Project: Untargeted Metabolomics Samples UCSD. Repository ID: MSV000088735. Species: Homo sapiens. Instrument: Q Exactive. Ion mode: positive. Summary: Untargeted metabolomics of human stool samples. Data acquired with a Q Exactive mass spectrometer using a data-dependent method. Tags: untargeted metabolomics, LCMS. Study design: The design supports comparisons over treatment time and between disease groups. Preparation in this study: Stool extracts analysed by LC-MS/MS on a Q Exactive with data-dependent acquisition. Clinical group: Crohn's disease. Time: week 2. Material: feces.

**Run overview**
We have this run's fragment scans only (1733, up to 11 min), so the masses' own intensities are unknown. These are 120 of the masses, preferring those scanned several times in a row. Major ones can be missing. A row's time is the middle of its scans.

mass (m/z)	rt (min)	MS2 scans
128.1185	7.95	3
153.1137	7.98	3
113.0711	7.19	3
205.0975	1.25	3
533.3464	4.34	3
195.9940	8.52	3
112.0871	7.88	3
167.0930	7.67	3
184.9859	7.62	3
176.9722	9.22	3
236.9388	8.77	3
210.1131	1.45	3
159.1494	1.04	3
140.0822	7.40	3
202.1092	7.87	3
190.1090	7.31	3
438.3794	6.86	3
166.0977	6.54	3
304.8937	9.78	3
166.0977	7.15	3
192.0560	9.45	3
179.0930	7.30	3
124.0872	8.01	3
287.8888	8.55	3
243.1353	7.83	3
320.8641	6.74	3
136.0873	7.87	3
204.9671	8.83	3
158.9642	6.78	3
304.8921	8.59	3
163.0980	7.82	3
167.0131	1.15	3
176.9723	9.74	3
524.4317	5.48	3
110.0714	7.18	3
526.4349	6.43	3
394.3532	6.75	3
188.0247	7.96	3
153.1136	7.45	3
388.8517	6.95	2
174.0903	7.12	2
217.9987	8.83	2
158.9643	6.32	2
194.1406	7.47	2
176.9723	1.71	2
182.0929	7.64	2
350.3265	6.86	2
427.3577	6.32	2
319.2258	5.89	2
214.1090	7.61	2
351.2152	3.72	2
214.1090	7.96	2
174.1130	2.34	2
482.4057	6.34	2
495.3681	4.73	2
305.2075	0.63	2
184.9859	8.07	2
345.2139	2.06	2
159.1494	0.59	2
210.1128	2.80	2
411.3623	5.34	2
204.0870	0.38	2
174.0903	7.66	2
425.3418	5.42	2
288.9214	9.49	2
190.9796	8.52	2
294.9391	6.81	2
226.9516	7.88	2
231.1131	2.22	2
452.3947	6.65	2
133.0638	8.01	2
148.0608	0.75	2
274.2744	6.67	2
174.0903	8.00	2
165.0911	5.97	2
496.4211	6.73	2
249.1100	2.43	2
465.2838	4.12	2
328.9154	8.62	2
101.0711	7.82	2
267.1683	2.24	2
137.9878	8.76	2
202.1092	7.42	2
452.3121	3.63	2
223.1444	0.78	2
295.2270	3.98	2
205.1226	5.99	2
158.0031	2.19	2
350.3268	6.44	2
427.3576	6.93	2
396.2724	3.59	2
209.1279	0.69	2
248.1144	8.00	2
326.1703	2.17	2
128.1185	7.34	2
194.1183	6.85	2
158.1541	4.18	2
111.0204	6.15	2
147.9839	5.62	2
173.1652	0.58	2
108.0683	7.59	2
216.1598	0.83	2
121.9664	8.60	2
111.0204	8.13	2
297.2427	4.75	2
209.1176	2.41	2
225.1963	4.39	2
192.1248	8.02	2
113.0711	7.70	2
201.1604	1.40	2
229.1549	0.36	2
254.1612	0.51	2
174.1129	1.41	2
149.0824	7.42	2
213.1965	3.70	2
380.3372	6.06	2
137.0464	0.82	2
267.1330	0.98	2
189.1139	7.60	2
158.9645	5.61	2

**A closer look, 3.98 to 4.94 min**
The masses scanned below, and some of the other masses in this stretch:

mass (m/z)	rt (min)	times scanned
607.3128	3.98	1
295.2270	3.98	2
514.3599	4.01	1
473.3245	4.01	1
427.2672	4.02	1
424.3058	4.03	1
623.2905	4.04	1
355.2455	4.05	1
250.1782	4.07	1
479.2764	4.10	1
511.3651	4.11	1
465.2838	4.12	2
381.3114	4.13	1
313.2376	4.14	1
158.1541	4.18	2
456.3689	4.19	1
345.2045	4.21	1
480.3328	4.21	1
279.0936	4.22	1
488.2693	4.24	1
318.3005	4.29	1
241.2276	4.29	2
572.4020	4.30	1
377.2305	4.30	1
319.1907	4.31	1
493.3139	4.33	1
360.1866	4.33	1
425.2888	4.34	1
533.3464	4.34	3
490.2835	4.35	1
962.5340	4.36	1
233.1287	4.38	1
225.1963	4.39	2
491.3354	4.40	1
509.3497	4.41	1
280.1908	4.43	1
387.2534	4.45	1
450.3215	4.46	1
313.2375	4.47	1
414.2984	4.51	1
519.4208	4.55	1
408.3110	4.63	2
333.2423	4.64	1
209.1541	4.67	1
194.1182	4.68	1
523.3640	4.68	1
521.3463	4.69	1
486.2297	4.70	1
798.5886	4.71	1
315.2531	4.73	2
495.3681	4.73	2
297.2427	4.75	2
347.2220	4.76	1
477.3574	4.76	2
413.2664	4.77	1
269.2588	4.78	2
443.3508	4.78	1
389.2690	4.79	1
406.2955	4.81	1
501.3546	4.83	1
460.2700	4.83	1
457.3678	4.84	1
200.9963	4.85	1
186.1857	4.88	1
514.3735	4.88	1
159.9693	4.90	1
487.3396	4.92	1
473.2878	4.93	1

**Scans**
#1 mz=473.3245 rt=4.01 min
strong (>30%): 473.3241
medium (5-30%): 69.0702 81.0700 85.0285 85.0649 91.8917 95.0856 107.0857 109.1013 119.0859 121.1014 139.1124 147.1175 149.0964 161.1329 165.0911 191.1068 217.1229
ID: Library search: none. Candidate ion formulas, none certain: C27H46NaO5+, score 0.09. Low-mass fragments fit 161.1329 C12H17+, 149.0964 C10H13O+, 147.1175 C11H15+, 139.1124 C9H15O+, 121.1014 C9H13+, 119.0859 C9H11+, 109.1013 C8H13+, 107.0857 C8H11+, 95.0856 C7H11+, 85.0649 C5H9O+, 85.0285 C4H5O2+, 81.0700 C6H9+, 69.0702 C5H9+.

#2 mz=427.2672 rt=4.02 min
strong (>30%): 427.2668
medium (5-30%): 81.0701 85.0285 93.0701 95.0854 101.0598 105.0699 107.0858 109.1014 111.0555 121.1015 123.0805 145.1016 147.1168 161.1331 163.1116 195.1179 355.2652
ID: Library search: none. Candidate ion formulas, none certain: C19H35N6O5+, score 0.24. Low-mass fragments fit 161.1331 C12H17+, 147.1168 C11H15+, 145.1016 C11H13+, 123.0805 C8H11O+, 121.1015 C9H13+, 111.0555 C5H7N2O+, 109.1014 C8H13+, 107.0858 C8H11+, 105.0699 C8H9+, 101.0598 C5H9O2+, 95.0854 C7H11+, 93.0701 C7H9+, 85.0285 C4H5O2+, 81.0701 C6H9+.

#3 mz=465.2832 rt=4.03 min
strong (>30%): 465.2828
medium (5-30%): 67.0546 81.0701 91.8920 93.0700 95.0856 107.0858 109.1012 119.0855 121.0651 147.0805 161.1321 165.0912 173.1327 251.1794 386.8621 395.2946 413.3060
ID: Ion formula probably C24H42NaO7+. This ion alone may not settle the call.
Peak assignments: 67.0546: C5H7+; 81.0701: C6H9+; 93.0700: C7H9+; 95.0856: C7H11+; 107.0858: C8H11+; 109.1012: C8H13+; 119.0855: C9H11+; 121.0651: C8H9O+; 147.0805: C10H11O+; 161.1321: C12H17+; 165.0912: C10H13O2+; 173.1327: C13H17+; 251.1794: C19H23+; 465.2828: C24H42NaO7+ (precursor)

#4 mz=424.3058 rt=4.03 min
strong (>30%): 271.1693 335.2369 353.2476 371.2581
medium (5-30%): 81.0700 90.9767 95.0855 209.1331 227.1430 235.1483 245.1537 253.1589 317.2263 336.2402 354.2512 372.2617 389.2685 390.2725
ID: Tentatively 7-Ketodeoxycholic acid, CC(CCC(=O)O)C1CCC2C3C(=O)CC4CC(O)CCC4(C)C3CC(O)C12C (C24H38O5, [M+NH4]+). Likely class: Steroids and steroid derivatives.
Possible structures for C24H38O5 [M+NH4]+ (probability): 7-Ketodeoxycholic acid, CC(CCC(=O)O)C1CCC2C3C(=O)CC4CC(O)CCC4(C)C3CC(O)C12C: 65%; other: 35%
Peak assignments: 81.0700: C6H9+; 95.0855: C7H11+; 209.1331: C16H17+; 227.1430: C16H19O+; 335.2369: C24H31O+; 353.2476: C24H33O2+; 371.2581: C24H35O3+ (loss of 2 H2O + NH3); 389.2685: C24H37O4+ (loss of H2O + NH3)

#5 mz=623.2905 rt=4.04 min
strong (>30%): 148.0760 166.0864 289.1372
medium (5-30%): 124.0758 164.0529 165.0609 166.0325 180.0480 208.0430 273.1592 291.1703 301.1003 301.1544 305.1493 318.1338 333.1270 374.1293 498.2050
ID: Ion formula probably C33H43N4O6S+.
Peak assignments: 124.0758: C7H10NO+; 148.0760: C9H10NO+; 164.0529: C9H10NS+; 166.0325: C8H8NOS+; 166.0864: C9H12NO2+; 180.0480: C9H10NOS+; 208.0430: C10H10NO2S+; 273.1592: C16H21N2O2+; 289.1372: C16H21N2OS+; 291.1703: C16H23N2O3+; 301.1003: C16H17N2O2S+; 305.1493: C16H21N2O4+; 318.1338: C17H20NO5+; 374.1293: C19H22N2O4S+•; 498.2050: C26H32N3O5S+ (loss of C7H11NO)

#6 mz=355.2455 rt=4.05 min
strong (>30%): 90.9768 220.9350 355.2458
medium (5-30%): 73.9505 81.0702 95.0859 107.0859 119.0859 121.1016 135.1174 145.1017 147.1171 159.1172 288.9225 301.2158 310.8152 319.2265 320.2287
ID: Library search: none. No formula scored well. Low-mass fragments fit 159.1172 C12H15+, 147.1171 C11H15+, 145.1017 C11H13+, 135.1174 C10H15+, 121.1016 C9H13+, 119.0859 C9H11+, 107.0859 C8H11+, 95.0859 C7H11+, 81.0702 C6H9+.

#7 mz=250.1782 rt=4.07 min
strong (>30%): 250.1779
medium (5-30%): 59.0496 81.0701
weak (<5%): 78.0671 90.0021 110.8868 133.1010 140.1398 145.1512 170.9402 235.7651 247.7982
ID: The ion is C13H25NNaO2+. This ion alone may not settle the call.

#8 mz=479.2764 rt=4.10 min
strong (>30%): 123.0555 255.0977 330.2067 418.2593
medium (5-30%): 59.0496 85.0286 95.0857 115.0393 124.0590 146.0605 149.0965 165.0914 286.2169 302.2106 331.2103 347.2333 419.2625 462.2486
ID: Ion formula probably C25H39N2O7+.
Peak assignments: 59.0496: C3H7O+; 85.0286: C4H5O2+; 95.0857: C7H11+; 115.0393: C5H7O3+; 123.0555: C6H7N2O+; 146.0605: C9H8NO+; 149.0965: C10H13O+; 165.0914: C10H13O2+; 255.0977: C11H15N2O5+; 286.2169: C19H28NO+ (loss of C6H11NO6); 330.2067: C20H28NO3+ (loss of C5H11NO4); 347.2333: C20H31N2O3+ (loss of C5H8O4); 418.2593: C24H36NO5+ (loss of CH3NO2); 462.2486: C25H36NO7+ (loss of NH3)

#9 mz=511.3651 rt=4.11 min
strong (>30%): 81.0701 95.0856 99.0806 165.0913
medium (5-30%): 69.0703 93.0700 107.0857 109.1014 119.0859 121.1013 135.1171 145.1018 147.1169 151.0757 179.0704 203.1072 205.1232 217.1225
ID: C29H51O7+; most likely C29H50O7 as [M+H]+. No structure assigned.
Possible structures for C29H50O7 [M+H]+ (probability): CC1=C(C)C(=O)C(CCC(C)(O)CCCC(C)(O)CCCC(C)(O)CCC(O)C(C)(C)O)=C(C)C1=O (in silico): 12%; other: 88%
Peak assignments: 69.0703: C5H9+; 81.0701: C6H9+; 93.0700: C7H9+; 95.0856: C7H11+; 99.0806: C6H11O+; 107.0857: C8H11+; 109.1014: C8H13+; 119.0859: C9H11+; 121.1013: C9H13+; 135.1171: C10H15+; 145.1018: C11H13+; 147.1169: C11H15+; 151.0757: C9H11O2+; 165.0913: C10H13O2+; 179.0704: C10H11O3+; 203.1072: C13H15O2+; 205.1232: C13H17O2+; 217.1225: C14H17O2+

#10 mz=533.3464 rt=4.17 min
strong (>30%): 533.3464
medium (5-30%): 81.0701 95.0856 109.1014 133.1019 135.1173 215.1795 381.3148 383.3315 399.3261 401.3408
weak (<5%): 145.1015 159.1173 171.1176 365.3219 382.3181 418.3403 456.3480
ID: C29H50NaO7+; most likely C29H50O7 as [M+Na]+. No structure assigned. This ion alone may not settle the call.
Peak assignments: 81.0701: C6H9+; 95.0856: C7H11+; 109.1014: C8H13+; 133.1019: C10H13+; 135.1173: C10H15+; 145.1015: C11H13+; 159.1173: C12H15+; 171.1176: C13H15+; 215.1795: C16H23+; 365.3219: C27H41+; 383.3315: C27H43O+; 399.3261: C27H43O2+; 533.3464: C29H50NaO7+ (precursor)

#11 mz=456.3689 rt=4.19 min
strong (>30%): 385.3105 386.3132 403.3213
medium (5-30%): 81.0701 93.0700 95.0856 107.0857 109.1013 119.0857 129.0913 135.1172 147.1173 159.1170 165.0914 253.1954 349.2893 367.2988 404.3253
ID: [M+NH4]+ of C26H46O5; a weak lead is CC(O)C(O)CCC(C)C1CCC2C3C(O)CC4CC(O)CCC4(C)C3CC(O)C12C or something close to it. Likely class: Steroids and steroid derivatives.
Possible structures for C26H46O5 [M+NH4]+ (probability): CC(O)C(O)CCC(C)C1CCC2C3C(O)CC4CC(O)CCC4(C)C3CC(O)C12C: 22%; CC(CCC(O)CCO)C1CCC2C3C(O)CC4CC(O)CCC4(C)C3CC(O)C12C: 13%; other: 65%
Peak assignments: 81.0701: C6H9+; 93.0700: C7H9+; 95.0856: C7H11+; 107.0857: C8H11+; 109.1013: C8H13+; 119.0857: C9H11+; 129.0913: C7H13O2+; 135.1172: C10H15+; 147.1173: C11H15+; 159.1170: C12H15+; 165.0914: C10H13O2+; 367.2988: C26H39O+; 385.3105: C26H41O2+; 403.3213: C26H43O3+ (loss of 2 H2O + NH3)

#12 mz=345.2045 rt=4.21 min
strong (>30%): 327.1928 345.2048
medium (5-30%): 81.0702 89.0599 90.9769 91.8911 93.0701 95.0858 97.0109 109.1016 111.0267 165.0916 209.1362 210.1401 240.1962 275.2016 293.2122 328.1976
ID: Ion formula probably C19H30NaO4+.
Peak assignments: 81.0702: C6H9+; 93.0701: C7H9+; 95.0858: C7H11+; 109.1016: C8H13+; 165.0916: C10H13O2+ (loss of C9H17NaO2); 275.2016: C18H27O2+ (loss of CH3NaO2); 293.2122: C18H29O3+ (loss of CHNaO); 327.1928: C19H28NaO3+ (loss of H2O); 345.2048: C19H30NaO4+ (precursor)

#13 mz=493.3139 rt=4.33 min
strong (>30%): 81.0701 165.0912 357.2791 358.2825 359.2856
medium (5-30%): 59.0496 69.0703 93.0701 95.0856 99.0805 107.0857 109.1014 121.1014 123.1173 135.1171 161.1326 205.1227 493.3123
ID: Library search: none. No formula scored well. Low-mass fragments fit 161.1326 C12H17+, 135.1171 C10H15+, 123.1173 C9H15+, 121.1014 C9H13+, 109.1014 C8H13+, 107.0857 C8H11+, 99.0805 C6H11O+, 95.0856 C7H11+, 93.0701 C7H9+, 81.0701 C6H9+, 69.0703 C5H9+, 59.0496 C3H7O+.

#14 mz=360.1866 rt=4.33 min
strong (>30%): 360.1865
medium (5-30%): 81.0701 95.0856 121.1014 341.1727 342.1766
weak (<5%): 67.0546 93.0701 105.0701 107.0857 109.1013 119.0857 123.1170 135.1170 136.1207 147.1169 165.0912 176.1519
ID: C19H28NaO5+; most likely C19H28O5 as [M+Na]+. No structure assigned. What was isolated is the M+1 isotope of that ion.

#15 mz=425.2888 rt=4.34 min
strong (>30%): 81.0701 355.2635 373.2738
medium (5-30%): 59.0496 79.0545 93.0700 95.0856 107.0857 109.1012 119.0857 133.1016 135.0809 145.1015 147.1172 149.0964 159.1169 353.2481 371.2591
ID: C24H41O6+; most likely C24H40O6 as [M+H]+. No structure assigned.
Peak assignments: 59.0496: C3H7O+; 79.0545: C6H7+; 81.0701: C6H9+; 93.0700: C7H9+; 95.0856: C7H11+; 107.0857: C8H11+; 109.1012: C8H13+; 119.0857: C9H11+; 133.1016: C10H13+; 135.0809: C9H11O+; 145.1015: C11H13+; 147.1172: C11H15+; 149.0964: C10H13O+; 159.1169: C12H15+; 353.2481: C24H33O2+; 371.2591: C24H35O3+ (loss of 3 H2O)

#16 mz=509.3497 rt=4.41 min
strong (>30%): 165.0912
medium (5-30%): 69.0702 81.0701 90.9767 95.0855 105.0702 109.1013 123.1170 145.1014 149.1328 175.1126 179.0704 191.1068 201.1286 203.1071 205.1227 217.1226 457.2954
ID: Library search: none. Candidate ion formulas, none certain: C29H49O7+, score 0.28. Low-mass fragments fit 149.1328 C11H17+, 145.1014 C11H13+, 123.1170 C9H15+, 109.1013 C8H13+, 105.0702 C8H9+, 95.0855 C7H11+, 81.0701 C6H9+, 69.0702 C5H9+.

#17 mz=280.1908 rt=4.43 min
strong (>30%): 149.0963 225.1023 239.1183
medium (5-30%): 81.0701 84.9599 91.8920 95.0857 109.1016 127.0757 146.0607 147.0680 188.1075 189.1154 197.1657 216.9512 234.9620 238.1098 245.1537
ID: Ion formula probably C16H26NO3+. Some main peaks are unassigned, so the spectrum may be mixed.

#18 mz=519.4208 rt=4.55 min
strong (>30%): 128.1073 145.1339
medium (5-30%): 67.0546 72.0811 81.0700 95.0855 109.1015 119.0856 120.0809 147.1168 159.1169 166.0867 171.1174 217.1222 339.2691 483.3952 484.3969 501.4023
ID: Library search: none. No formula scored well. Low-mass fragments fit 171.1174 C13H15+, 159.1169 C12H15+, 147.1168 C11H15+, 145.1339 C7H17N2O+, 128.1073 C7H14NO+, 120.0809 C8H10N+, 119.0856 C9H11+, 109.1015 C8H13+, 95.0855 C7H11+, 81.0700 C6H9+, 72.0811 C4H10N+, 67.0546 C5H7+.

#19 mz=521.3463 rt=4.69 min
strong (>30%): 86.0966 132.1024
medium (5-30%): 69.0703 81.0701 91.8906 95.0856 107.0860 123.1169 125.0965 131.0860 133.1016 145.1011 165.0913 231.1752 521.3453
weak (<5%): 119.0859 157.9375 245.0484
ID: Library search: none. No formula scored well. Low-mass fragments fit 145.1011 C11H13+, 133.1016 C10H13+, 132.1024 C6H14NO2+, 131.0860 C10H11+, 125.0965 C8H13O+, 123.1169 C9H15+, 107.0860 C8H11+, 95.0856 C7H11+, 86.0966 C5H12N+, 81.0701 C6H9+, 69.0703 C5H9+.

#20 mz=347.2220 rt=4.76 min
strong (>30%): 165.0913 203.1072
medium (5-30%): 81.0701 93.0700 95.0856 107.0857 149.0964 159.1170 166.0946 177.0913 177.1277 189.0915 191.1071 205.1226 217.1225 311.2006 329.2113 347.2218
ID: The ion is C21H31O4+.
Peak assignments: 81.0701: C6H9+; 93.0700: C7H9+; 95.0856: C7H11+; 107.0857: C8H11+; 149.0964: C10H13O+ (loss of C11H18O3); 159.1170: C12H15+ (loss of C9H16O4); 165.0913: C10H13O2+ (loss of C11H18O2); 177.0913: C11H13O2+ (loss of C10H18O2); 177.1277: C12H17O+ (loss of C9H14O3); 189.0915: C12H13O2+ (loss of C9H18O2); 191.1071: C12H15O2+ (loss of C9H16O2); 203.1072: C13H15O2+ (loss of C8H16O2); 205.1226: C13H17O2+ (loss of C8H14O2); 217.1225: C14H17O2+ (loss of C7H14O2); 311.2006: C21H27O2+ (loss of 2 H2O); 329.2113: C21H29O3+ (loss of H2O); 347.2218: C21H31O4+ (precursor)

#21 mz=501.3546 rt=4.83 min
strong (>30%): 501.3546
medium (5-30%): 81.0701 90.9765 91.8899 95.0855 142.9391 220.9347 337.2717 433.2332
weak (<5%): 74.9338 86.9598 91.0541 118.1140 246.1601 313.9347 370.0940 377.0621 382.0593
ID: Ion formula probably C29H50NaO5+. This ion alone may not settle the call.

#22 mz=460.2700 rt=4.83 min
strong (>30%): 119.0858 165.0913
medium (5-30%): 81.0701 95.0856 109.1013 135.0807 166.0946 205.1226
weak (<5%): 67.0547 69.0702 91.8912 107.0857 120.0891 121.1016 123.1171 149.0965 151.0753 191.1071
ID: Ion formula probably C26H38NO6+. This spectrum alone may not be enough to confirm it.
Peak assignments: 81.0701: C6H9+; 95.0856: C7H11+; 107.0857: C8H11+; 109.1013: C8H13+; 119.0858: C9H11+; 123.1171: C9H15+; 135.0807: C9H11O+; 149.0965: C10H13O+; 165.0913: C10H13O2+; 205.1226: C13H17O2+

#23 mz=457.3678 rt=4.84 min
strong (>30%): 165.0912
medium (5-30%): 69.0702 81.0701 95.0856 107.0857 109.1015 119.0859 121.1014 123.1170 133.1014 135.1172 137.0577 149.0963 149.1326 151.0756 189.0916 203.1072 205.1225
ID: The ion is C30H49O3+. Likely class: Prenol lipids.
Peak assignments: 69.0702: C5H9+; 81.0701: C6H9+; 95.0856: C7H11+; 107.0857: C8H11+; 109.1015: C8H13+; 119.0859: C9H11+; 121.1014: C9H13+; 123.1170: C9H15+; 133.1014: C10H13+; 135.1172: C10H15+; 149.0963: C10H13O+; 149.1326: C11H17+; 151.0756: C9H11O2+; 165.0912: C10H13O2+; 189.0916: C12H13O2+; 203.1072: C13H15O2+; 205.1225: C13H17O2+

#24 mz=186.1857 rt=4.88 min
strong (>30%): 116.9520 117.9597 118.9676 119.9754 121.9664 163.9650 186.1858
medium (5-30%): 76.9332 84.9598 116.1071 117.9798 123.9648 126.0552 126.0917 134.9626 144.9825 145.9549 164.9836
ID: C11H24NO+; most likely C11H23NO as [M+H]+. No structure assigned. Some main peaks are unassigned, so the spectrum may be mixed.

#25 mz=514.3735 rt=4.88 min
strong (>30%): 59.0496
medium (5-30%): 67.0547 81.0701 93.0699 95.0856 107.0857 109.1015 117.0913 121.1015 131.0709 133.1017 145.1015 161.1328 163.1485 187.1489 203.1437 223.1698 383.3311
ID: Ion formula probably C28H52NO7+.
Peak assignments: 59.0496: C3H7O+; 67.0547: C5H7+; 81.0701: C6H9+; 93.0699: C7H9+; 95.0856: C7H11+; 107.0857: C8H11+; 109.1015: C8H13+; 117.0913: C6H13O2+; 121.1015: C9H13+; 131.0709: C6H11O3+; 133.1017: C10H13+; 145.1015: C11H13+; 161.1328: C12H17+; 163.1485: C12H19+; 187.1489: C14H19+; 203.1437: C14H19O+; 223.1698: C14H23O2+; 383.3311: C27H43O+

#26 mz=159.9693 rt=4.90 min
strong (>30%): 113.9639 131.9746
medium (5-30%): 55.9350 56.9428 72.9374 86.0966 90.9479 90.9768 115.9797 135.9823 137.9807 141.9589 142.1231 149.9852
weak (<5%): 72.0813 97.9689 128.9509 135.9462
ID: Likely inorganic or metal-containing ion.

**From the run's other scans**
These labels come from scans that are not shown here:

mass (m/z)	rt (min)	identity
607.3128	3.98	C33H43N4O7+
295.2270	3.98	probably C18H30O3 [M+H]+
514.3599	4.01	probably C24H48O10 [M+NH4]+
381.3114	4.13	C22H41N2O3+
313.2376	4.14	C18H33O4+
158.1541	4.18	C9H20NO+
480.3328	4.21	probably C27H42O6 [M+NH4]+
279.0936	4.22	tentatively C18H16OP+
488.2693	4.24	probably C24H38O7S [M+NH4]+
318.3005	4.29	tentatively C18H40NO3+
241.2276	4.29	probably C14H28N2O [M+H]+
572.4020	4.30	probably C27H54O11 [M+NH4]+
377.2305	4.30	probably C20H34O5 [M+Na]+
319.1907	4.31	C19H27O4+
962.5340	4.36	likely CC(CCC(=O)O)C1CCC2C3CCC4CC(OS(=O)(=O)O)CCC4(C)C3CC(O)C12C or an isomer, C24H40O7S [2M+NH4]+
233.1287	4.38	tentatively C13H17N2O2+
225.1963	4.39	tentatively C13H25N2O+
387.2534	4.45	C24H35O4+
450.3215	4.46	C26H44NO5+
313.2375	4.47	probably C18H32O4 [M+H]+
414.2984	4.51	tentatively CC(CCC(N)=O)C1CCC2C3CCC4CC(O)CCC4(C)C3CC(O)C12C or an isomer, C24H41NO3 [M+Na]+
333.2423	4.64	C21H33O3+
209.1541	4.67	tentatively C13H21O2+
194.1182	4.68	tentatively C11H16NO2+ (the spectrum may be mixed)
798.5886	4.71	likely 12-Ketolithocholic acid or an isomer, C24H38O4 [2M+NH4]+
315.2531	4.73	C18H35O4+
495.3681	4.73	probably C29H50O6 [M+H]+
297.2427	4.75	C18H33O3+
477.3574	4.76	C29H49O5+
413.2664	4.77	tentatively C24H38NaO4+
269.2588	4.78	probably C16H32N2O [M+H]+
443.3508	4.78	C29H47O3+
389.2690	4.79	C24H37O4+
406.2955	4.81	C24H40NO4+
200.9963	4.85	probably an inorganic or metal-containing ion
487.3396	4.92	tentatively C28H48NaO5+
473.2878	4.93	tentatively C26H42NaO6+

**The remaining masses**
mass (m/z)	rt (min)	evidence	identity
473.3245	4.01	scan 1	unknown
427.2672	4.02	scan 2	unknown
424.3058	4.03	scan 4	tentatively 7-Ketodeoxycholic acid, C24H38O5 [M+NH4]+
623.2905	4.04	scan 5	tentatively C33H43N4O6S+
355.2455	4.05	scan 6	unknown
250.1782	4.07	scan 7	probably C13H25NNaO2+
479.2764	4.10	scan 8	tentatively C25H39N2O7+
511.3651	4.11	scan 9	probably C29H50O7 [M+H]+
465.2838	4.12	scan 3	tentatively C24H42NaO7+
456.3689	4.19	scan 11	tentatively CC(O)C(O)CCC(C)C1CCC2C3C(O)CC4CC(O)CCC4(C)C3CC(O)C12C or an isomer, C26H46O5 [M+NH4]+
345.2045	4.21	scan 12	tentatively C19H30NaO4+
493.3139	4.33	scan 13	unknown
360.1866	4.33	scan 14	perhaps an isotope peak of C19H28NaO5+
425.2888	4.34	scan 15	probably C24H40O6 [M+H]+
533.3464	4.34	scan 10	probably C29H50O7 [M+Na]+
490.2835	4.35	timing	probably [M+NH4]+ of the molecule that gives 962.5340 (C24H40O7S)
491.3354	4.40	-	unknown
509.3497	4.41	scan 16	unknown
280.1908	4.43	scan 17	tentatively C16H26NO3+ (the spectrum may be mixed)
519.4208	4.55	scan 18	unknown
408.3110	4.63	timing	probably [M+NH4]+ of the molecule that gives 798.5886 (likely 12-Ketolithocholic acid or an isomer)
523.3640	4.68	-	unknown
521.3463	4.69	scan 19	unknown
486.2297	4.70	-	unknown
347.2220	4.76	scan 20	C21H31O4+
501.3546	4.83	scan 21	tentatively C29H50NaO5+
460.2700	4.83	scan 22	tentatively C26H38NO6+
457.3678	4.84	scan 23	C30H49O3+
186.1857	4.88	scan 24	probably C11H23NO [M+H]+ (the spectrum may be mixed)
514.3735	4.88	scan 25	tentatively C28H52NO7+
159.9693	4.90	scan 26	probably an inorganic or metal-containing ion

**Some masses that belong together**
- At 4.36 min, 2 masses probably come from one molecule, likely CC(CCC(=O)O)C1CCC2C3CCC4CC(OS(=O)(=O)O)CCC4(C)C3CC(O)C12C or an isomer (C24H40O7S): 962.5340 [2M+NH4]+ and 490.2835 [M+NH4]+.
- At 4.71 min, 2 masses probably come from one molecule, likely 12-Ketolithocholic acid or an isomer (C24H38O4): 798.5886 [2M+NH4]+ and 408.3110 [M+NH4]+.